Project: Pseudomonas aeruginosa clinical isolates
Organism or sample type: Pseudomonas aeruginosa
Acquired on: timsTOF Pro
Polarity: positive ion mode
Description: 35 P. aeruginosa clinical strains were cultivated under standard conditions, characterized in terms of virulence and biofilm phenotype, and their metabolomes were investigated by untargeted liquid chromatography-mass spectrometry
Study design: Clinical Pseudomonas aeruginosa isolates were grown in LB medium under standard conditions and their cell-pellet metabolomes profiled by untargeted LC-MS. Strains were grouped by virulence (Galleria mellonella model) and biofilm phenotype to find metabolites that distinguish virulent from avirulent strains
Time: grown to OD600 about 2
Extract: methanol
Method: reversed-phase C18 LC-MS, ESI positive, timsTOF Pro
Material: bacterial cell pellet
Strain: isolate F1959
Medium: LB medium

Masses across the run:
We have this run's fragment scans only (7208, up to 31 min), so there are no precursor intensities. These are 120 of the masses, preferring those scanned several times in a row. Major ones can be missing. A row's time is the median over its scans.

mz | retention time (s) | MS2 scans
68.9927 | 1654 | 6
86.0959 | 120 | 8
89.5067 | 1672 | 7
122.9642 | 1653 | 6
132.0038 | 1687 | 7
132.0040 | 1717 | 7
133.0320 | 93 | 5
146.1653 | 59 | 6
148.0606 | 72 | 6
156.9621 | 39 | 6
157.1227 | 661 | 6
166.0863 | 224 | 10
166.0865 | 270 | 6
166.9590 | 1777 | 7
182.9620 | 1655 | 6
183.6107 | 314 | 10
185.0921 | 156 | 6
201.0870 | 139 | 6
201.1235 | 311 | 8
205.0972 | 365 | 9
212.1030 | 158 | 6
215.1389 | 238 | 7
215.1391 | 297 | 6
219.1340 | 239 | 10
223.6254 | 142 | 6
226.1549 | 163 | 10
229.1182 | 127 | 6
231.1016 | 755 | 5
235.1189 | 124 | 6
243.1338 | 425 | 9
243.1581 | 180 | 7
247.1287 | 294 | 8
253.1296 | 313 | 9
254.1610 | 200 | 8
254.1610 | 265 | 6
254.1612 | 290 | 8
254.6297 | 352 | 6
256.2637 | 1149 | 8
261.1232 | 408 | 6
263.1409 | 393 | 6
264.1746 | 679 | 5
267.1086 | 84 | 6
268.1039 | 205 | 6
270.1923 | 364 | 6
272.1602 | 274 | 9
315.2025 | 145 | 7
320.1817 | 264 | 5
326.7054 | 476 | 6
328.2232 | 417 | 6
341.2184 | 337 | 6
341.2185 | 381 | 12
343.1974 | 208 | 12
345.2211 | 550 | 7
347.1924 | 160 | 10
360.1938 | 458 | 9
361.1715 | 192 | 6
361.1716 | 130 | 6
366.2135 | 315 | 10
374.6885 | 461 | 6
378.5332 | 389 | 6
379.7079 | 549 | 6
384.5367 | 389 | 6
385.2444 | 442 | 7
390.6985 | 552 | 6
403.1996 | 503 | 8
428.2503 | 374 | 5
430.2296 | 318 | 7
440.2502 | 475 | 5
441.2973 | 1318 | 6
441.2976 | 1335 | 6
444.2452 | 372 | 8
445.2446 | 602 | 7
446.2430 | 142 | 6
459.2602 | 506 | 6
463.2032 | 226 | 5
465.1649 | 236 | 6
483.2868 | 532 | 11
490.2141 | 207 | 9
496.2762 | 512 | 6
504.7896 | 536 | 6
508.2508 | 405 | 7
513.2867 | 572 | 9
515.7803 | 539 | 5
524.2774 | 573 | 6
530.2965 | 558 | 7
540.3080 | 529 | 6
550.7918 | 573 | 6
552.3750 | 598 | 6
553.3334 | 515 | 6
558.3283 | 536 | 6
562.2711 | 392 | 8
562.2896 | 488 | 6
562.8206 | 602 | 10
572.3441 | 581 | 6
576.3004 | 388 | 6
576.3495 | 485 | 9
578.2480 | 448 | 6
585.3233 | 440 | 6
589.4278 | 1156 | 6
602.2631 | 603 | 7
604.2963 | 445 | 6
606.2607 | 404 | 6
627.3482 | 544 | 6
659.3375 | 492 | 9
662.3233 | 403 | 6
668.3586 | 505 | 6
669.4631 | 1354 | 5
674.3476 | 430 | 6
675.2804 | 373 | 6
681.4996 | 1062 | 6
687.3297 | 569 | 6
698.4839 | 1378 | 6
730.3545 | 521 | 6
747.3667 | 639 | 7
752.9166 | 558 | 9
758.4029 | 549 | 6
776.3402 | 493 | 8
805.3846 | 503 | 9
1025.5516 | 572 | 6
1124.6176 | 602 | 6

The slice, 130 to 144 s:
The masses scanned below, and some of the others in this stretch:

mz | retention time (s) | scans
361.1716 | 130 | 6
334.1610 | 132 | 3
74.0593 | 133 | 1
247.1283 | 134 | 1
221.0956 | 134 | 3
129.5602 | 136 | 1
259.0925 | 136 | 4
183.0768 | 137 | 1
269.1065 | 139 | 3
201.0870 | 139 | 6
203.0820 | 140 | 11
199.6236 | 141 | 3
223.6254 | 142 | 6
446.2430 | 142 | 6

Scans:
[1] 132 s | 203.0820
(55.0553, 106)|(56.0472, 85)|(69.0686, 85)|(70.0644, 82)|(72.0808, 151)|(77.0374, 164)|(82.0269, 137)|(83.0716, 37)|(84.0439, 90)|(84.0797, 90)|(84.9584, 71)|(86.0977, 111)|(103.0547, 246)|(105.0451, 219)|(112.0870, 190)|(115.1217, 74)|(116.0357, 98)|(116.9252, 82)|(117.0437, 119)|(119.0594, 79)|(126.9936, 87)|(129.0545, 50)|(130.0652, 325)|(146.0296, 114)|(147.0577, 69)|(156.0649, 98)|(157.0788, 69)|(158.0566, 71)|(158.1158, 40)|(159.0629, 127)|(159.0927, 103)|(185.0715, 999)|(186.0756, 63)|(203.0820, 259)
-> [M+H]+ of C11H10N2O2; best candidate, uncertain: Vasicinone, O=c1c2ccccc2nc2n1CCC2O. (p = 0.61).
Candidates for C11H10N2O2 [M+H]+, with the chance of each: 61% Vasicinone, O=c1c2ccccc2nc2n1CCC2O | 39% something else
Peaks: 84.0439 C4H6NO+ | 103.0547 C8H7+ | 105.0451 C6H5N2+ | 130.0652 C9H8N+ | 159.0927 C10H11N2+ | 185.0715 C11H9N2O+ | 203.0820 C11H11N2O2+ (precursor)

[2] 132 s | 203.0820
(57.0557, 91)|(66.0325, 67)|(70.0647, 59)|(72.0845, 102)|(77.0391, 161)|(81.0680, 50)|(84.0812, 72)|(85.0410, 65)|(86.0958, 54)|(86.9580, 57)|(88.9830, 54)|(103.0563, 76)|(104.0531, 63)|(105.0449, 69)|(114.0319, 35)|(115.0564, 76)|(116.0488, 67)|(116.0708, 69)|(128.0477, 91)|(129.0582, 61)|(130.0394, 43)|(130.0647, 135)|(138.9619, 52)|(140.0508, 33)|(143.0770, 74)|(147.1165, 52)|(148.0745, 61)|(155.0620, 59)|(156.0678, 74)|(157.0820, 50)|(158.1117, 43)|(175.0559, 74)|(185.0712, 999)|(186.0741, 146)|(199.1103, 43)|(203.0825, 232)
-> [M+H]+ of C11H10N2O2; best candidate, uncertain: Vasicinone, O=c1c2ccccc2nc2n1CCC2O. (p = 0.61).
Candidates for C11H10N2O2 [M+H]+, with the chance of each: 61% Vasicinone, O=c1c2ccccc2nc2n1CCC2O | 39% something else
Peaks: 77.0391 C6H5+ | 105.0449 C6H5N2+ | 116.0488 C8H6N+ | 130.0647 C9H8N+ | 185.0712 C11H9N2O+ | 203.0825 C11H11N2O2+ (precursor)

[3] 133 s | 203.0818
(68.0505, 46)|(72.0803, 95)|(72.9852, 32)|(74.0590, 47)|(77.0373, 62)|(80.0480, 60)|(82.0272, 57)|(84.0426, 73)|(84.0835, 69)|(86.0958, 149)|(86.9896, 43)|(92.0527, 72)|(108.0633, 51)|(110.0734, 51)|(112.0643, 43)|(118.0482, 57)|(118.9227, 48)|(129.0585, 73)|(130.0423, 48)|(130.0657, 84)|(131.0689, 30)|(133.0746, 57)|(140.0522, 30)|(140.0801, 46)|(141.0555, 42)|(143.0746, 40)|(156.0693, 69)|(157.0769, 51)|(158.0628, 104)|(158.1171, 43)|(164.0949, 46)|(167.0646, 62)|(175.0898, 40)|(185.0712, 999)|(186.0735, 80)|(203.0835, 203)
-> [M+H]+ of C11H10N2O2; best candidate, uncertain: Vasicinone, O=c1c2ccccc2nc2n1CCC2O. (p = 0.61).
Candidates for C11H10N2O2 [M+H]+, with the chance of each: 61% Vasicinone, O=c1c2ccccc2nc2n1CCC2O | 39% something else
Peaks: 68.0505 C4H6N+ | 130.0657 C9H8N+ | 157.0769 C10H9N2+ | 185.0712 C11H9N2O+ | 203.0835 C11H11N2O2+ (precursor)

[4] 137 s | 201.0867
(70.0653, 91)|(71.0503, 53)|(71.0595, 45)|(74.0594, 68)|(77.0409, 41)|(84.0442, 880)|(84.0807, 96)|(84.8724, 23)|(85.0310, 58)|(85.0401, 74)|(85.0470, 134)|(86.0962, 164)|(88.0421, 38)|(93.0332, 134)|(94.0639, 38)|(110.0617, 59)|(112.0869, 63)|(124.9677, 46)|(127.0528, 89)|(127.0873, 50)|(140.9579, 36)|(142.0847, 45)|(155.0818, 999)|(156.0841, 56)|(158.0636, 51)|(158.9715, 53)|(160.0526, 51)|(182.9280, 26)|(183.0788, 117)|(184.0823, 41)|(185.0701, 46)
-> Ion C8H13N2O4+, likely [M+H]+ of C8H12N2O4; structure open. (p = 0.84).
Peaks: 70.0653 C4H8N+ | 71.0595 C3H7N2+ | 74.0594 C3H8NO+ | 84.0442 C4H6NO+ | 84.0807 C5H10N+ | 85.0401 C3H5N2O+ | 86.0962 C5H12N+ | 93.0332 C6H5O+ | 127.0873 C6H11N2O+ | 155.0818 C7H11N2O2+

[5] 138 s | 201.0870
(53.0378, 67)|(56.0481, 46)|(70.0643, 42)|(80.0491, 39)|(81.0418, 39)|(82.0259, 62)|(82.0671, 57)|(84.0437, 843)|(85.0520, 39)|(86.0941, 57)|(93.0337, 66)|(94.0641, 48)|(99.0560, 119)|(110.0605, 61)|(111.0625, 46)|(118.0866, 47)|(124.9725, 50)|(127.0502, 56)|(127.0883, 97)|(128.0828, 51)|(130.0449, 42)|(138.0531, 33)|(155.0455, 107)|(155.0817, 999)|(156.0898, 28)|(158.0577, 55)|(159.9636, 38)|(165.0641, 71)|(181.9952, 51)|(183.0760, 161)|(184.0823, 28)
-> Ion C8H13N2O4+, likely [M+H]+ of C8H12N2O4; structure open. (p = 0.85).
Peaks: 53.0378 C4H5+ | 70.0643 C4H8N+ | 84.0437 C4H6NO+ | 93.0337 C6H5O+ | 99.0560 C4H7N2O+ | 110.0605 C6H8NO+ | 118.0866 C5H12NO2+ | 127.0502 C5H7N2O2+ | 155.0455 C6H7N2O3+ | 155.0817 C7H11N2O2+ | 183.0760 C8H11N2O3+

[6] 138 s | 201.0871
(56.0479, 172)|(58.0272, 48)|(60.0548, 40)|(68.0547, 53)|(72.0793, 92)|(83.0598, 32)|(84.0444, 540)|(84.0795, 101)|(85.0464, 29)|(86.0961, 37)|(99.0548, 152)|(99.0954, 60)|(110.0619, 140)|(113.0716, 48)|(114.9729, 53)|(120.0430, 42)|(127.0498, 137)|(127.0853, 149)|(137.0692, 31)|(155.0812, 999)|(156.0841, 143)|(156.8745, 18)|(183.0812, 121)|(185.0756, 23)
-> Ion formula C8H13N2O4+; adduct and structure open. This scan alone may not settle the call. (p = 0.98).
Candidates, with the chance of each: 35% 2-[[(2S)-5-oxopyrrolidine-2-carbonyl]amino]propanoic acid, CC(NC(=O)C1CCC(=O)N1)C(=O)O as [M+H]+ | 9% r-glutamyl alanine, CC(NC(=O)C(N)CCC(=O)O)C(=O)O as [M+H-H2O]+ | 56% something else
Peaks: 84.0444 C4H6NO+ | 99.0548 C4H7N2O+ | 113.0716 C5H9N2O+ | 127.0498 C5H7N2O2+ | 155.0812 C7H11N2O2+

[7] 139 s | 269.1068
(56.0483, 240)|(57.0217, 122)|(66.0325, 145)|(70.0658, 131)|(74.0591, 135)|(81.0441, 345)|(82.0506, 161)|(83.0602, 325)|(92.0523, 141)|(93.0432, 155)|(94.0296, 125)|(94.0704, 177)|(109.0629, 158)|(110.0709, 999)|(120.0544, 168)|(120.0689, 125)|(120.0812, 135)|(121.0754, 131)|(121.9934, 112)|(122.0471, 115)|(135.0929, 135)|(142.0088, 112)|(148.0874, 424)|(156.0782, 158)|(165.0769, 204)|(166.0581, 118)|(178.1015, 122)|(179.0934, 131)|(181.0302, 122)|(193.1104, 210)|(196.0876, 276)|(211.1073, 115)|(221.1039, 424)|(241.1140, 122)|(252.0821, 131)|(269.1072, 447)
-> Ion C11H17N4O2S+, likely [M+H]+ of C11H16N4O2S; structure open. (p = 0.75).
Candidates, with the chance of each: 13% CSCCC1NC(=O)C(Cc2cnc[nH]2)NC1=O as [M+H]+ (in silico) | 7% Histidylmethionine, CSCCC(NC(=O)C(N)Cc1c[nH]cn1)C(=O)O as [M+H-H2O]+ | 80% something else
Peaks: 70.0658 C4H8N+ | 81.0441 C4H5N2+ | 83.0602 C4H7N2+ | 92.0523 C3H10NS+ | 94.0296 C5H4NO+ | 109.0629 C5H7N3+• | 110.0709 C5H8N3+ | 120.0689 C7H8N2+• | 120.0812 C8H10N+ | 121.0754 C7H9N2+ | 122.0471 C6H6N2O+• | 142.0088 C6H6O2S+• | 148.0874 C8H10N3+ | 165.0769 C7H9N4O+ | 179.0934 C8H11N4O+ | 181.0302 C7H7N3OS+• | 221.1039 C10H13N4O2+ | 269.1072 C11H17N4O2S+ (precursor)

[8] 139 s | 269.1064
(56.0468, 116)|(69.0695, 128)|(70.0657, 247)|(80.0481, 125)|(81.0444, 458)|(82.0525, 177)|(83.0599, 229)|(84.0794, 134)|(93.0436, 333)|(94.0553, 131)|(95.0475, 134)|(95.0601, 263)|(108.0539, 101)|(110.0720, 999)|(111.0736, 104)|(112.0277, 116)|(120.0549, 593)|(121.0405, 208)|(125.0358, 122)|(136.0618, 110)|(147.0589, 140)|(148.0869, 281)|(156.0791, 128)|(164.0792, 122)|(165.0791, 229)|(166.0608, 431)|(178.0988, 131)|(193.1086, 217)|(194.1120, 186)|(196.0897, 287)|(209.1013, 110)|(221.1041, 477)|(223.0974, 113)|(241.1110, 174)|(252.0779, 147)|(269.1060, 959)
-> Ion C11H17N4O2S+, likely [M+H]+ of C11H16N4O2S; structure open. (p = 0.75).
Candidates, with the chance of each: 11% CSCCC1NC(=O)C(Cc2cnc[nH]2)NC1=O as [M+H]+ (in silico) | 3% Histidylmethionine, CSCCC(NC(=O)C(N)Cc1c[nH]cn1)C(=O)O as [M+H-H2O]+ | 86% something else
Peaks: 69.0695 C5H9+ | 70.0657 C4H8N+ | 81.0444 C4H5N2+ | 83.0599 C4H7N2+ | 95.0475 C4H5N3+• | 95.0601 C5H7N2+ | 110.0720 C5H8N3+ | 112.0277 C4H4N2O2+• | 120.0549 C6H6N3+ | 121.0405 C6H5N2O+ | 147.0589 C5H11N2OS+ | 148.0869 C8H10N3+ | 165.0791 C9H11NO2+• | 166.0608 C7H8N3O2+ | 193.1086 C9H13N4O+ | 196.0897 C9H14N3S+ | 221.1041 C10H13N4O2+ | 241.1110 C10H17N4OS+ | 269.1060 C11H17N4O2S+ (precursor)

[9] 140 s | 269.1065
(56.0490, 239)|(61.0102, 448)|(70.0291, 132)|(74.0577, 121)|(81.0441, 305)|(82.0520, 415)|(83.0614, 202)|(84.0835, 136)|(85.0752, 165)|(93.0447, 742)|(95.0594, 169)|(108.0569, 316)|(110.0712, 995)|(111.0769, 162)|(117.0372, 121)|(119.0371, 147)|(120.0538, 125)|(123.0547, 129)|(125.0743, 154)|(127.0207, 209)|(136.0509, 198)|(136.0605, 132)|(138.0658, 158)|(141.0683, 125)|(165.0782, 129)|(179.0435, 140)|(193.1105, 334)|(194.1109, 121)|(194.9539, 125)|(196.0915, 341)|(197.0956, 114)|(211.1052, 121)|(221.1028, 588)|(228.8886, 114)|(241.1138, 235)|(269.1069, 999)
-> Ion C11H17N4O2S+, likely [M+H]+ of C11H16N4O2S; structure open. This scan alone may not settle the call. (p = 0.70).
Peaks: 56.0490 C3H6N+ | 61.0102 C2H5S+ | 70.0291 C3H4NO+ | 81.0441 C4H5N2+ | 83.0614 C4H7N2+ | 85.0752 C4H9N2+ | 93.0447 C5H5N2+ | 108.0569 C7H8O+• | 110.0712 C5H8N3+ | 117.0372 C5H9OS+ | 119.0371 C7H5NO+• | 123.0547 C6H7N2O+ | 127.0207 C6H7OS+ | 136.0509 C6H6N3O+ | 138.0658 C6H8N3O+ | 221.1028 C10H13N4O2+ | 269.1069 C11H17N4O2S+ (precursor)

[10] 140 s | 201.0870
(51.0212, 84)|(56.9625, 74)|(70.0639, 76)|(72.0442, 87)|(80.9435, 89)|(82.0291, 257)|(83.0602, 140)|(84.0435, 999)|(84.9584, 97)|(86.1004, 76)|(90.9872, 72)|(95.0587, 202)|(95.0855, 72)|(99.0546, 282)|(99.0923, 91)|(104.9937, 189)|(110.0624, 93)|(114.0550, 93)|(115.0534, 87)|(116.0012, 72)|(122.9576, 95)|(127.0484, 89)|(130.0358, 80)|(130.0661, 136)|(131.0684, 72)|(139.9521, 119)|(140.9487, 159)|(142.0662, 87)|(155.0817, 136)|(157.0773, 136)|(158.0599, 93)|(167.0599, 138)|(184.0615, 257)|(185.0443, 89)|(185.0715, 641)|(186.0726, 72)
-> Ion C8H13N2O4+, likely [M+H]+ of C8H12N2O4; structure open. (p = 0.78).
Candidates, with the chance of each: 5% CC(NC(=O)CCC(N)C(=O)O)C(=O)O as [M+H-H2O]+ | 3% 5-amino-5-oxo-2-(prop-2-enoylamino)pentanoic acid, C=CC(=O)NC(CCC(N)=O)C(=O)O as [M+H]+ | 3% r-glutamyl alanine, CC(NC(=O)C(N)CCC(=O)O)C(=O)O as [M+H-H2O]+ | 89% something else
Peaks: 72.0442 C3H6NO+ | 82.0291 C4H4NO+ | 83.0602 C4H7N2+ | 84.0435 C4H6NO+ | 95.0855 C7H11+ | 99.0546 C4H7N2O+ | 99.0923 C5H11N2+ | 114.0550 C5H8NO2+ | 155.0817 C7H11N2O2+ | 184.0615 C8H10NO4+

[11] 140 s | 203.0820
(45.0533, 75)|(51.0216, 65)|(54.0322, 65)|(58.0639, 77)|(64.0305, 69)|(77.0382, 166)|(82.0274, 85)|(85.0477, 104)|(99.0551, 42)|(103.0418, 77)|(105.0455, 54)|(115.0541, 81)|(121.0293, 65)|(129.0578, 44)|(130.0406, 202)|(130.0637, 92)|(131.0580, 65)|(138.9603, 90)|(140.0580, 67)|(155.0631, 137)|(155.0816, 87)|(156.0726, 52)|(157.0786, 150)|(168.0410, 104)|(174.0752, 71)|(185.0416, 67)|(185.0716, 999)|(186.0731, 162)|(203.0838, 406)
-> [M+H]+ of C11H10N2O2; best candidate, uncertain: Vasicinone, O=c1c2ccccc2nc2n1CCC2O. (p = 0.61).
Candidates for C11H10N2O2 [M+H]+, with the chance of each: 61% Vasicinone, O=c1c2ccccc2nc2n1CCC2O | 39% something else
Peaks: 77.0382 C6H5+ | 99.0551 C4H7N2O+ | 105.0455 C6H5N2+ | 115.0541 C9H7+ | 121.0293 C7H5O2+ | 130.0406 C9H6O+• | 185.0716 C11H9N2O+ | 203.0838 C11H11N2O2+ (precursor)

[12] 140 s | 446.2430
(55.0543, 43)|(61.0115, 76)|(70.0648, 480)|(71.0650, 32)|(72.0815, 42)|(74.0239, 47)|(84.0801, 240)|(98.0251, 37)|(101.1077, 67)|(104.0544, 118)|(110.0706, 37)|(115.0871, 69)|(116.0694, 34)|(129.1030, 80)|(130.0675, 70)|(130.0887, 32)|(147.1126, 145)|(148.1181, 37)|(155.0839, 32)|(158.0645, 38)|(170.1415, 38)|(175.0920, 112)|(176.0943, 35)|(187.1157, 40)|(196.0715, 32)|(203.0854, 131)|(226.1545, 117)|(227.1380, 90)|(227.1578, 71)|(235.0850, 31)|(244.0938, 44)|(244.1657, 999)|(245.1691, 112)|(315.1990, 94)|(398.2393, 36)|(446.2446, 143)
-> Ion C19H36N5O5S+, likely [M+H]+ of C19H35N5O5S; structure open. (p = 0.96).
Candidates for C19H35N5O5S [M+H]+, with the chance of each: 23% CSCCC(N)C(=O)NC(C)C(=O)N1CCCC1C(=O)NC(CCCCN)C(=O)O (in silico) | 77% something else
Peaks: 55.0543 C4H7+ | 61.0115 C2H5S+ | 70.0648 C4H8N+ | 72.0815 C4H10N+ | 74.0239 C2H4NO2+ | 84.0801 C5H10N+ | 101.1077 C5H13N2+ | 115.0871 C5H11N2O+ | 129.1030 C6H13N2O+ | 147.1126 C6H15N2O2+ | 187.1157 C10H19OS+ | 226.1545 C11H20N3O2+ | 227.1578 C12H23N2S+ | 244.0938 C9H14N3O5+ | 244.1657 C11H22N3O3+ | 446.2446 C19H36N5O5S+ (precursor)

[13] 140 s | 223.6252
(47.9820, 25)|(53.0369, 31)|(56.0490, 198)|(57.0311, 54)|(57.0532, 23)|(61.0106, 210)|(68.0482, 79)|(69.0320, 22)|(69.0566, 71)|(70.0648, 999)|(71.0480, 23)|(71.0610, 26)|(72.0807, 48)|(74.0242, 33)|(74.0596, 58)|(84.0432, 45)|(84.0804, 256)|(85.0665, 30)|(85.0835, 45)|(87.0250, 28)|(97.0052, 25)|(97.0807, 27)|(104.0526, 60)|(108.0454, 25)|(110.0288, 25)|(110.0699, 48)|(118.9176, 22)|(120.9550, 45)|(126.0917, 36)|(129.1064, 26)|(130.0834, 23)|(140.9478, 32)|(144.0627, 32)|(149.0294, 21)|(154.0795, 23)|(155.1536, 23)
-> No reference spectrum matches. Formula: undetermined.

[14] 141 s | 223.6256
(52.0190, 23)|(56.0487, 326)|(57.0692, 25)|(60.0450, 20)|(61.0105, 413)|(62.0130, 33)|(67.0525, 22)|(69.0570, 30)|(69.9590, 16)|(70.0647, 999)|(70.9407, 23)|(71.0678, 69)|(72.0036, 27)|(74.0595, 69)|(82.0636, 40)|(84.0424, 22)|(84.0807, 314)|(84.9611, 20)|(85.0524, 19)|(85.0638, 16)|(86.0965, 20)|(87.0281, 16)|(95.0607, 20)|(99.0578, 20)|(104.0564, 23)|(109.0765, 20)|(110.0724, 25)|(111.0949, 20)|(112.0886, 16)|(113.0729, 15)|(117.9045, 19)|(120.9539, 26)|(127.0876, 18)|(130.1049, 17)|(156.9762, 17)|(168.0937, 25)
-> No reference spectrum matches. Formula: undetermined.

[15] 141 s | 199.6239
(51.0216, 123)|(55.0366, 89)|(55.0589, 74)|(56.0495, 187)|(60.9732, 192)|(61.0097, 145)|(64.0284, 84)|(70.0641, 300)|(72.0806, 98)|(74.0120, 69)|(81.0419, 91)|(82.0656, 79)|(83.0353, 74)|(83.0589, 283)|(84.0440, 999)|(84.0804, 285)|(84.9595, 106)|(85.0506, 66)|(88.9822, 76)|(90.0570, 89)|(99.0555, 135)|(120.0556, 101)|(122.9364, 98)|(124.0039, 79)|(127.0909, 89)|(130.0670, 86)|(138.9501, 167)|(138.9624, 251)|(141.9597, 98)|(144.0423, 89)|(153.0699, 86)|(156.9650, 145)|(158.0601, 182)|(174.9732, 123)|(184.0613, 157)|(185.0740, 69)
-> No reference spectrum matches. Formula: undetermined.

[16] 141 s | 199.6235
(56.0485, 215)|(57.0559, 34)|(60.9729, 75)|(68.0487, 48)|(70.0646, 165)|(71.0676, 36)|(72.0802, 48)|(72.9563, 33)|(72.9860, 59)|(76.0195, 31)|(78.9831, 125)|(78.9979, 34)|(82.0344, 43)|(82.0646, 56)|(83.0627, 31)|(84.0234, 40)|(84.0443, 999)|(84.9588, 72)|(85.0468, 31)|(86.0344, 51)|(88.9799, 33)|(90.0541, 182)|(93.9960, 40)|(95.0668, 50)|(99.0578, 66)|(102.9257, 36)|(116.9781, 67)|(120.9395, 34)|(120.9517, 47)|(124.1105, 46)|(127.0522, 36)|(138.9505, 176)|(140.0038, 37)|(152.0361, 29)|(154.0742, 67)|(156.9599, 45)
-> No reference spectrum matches. Formula: undetermined.

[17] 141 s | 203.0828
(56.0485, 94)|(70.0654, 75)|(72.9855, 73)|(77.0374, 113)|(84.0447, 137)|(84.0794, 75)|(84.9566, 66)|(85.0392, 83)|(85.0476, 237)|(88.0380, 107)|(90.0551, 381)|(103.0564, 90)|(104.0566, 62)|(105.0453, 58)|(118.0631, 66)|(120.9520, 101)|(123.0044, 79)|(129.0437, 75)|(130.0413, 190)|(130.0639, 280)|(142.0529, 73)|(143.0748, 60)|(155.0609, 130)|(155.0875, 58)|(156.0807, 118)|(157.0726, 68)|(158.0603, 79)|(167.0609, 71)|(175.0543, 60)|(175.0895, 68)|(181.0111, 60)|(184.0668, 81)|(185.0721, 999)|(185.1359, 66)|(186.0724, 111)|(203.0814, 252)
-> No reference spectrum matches. Formula: undetermined. Mass differences fit H2O to 185.0721. Small ions: 156.0807 C11H10N+, 105.0453 C6H5N2+, 85.0392 C3H5N2O+, 84.0447 C4H6NO+, 70.0654 C4H8N+.

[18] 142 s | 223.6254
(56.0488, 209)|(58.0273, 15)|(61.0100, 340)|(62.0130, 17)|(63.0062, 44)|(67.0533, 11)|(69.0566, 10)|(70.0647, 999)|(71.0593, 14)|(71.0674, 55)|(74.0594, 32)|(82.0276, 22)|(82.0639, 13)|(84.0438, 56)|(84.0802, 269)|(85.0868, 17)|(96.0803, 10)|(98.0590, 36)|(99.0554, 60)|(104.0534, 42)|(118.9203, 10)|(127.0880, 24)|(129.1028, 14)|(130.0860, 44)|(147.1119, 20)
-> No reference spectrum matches. Formula: undetermined.

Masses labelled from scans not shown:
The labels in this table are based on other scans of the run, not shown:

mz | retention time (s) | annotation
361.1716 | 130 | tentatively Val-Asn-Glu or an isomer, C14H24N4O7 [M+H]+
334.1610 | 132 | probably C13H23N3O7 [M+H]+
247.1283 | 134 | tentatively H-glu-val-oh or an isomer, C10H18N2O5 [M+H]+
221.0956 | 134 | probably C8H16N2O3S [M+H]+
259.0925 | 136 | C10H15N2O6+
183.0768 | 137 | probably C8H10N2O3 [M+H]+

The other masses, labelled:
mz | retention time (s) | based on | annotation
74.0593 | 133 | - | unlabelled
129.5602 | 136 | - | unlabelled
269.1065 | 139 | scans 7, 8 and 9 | probably C11H16N4O2S [M+H]+
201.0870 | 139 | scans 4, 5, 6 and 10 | probably C8H12N2O4 [M+H]+
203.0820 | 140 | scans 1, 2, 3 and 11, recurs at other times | tentatively Vasicinone, C11H10N2O2 [M+H]+ (perhaps background, or a peak's tail)
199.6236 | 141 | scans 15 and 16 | unlabelled
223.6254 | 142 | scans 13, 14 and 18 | unlabelled
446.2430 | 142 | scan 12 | probably C19H35N5O5S [M+H]+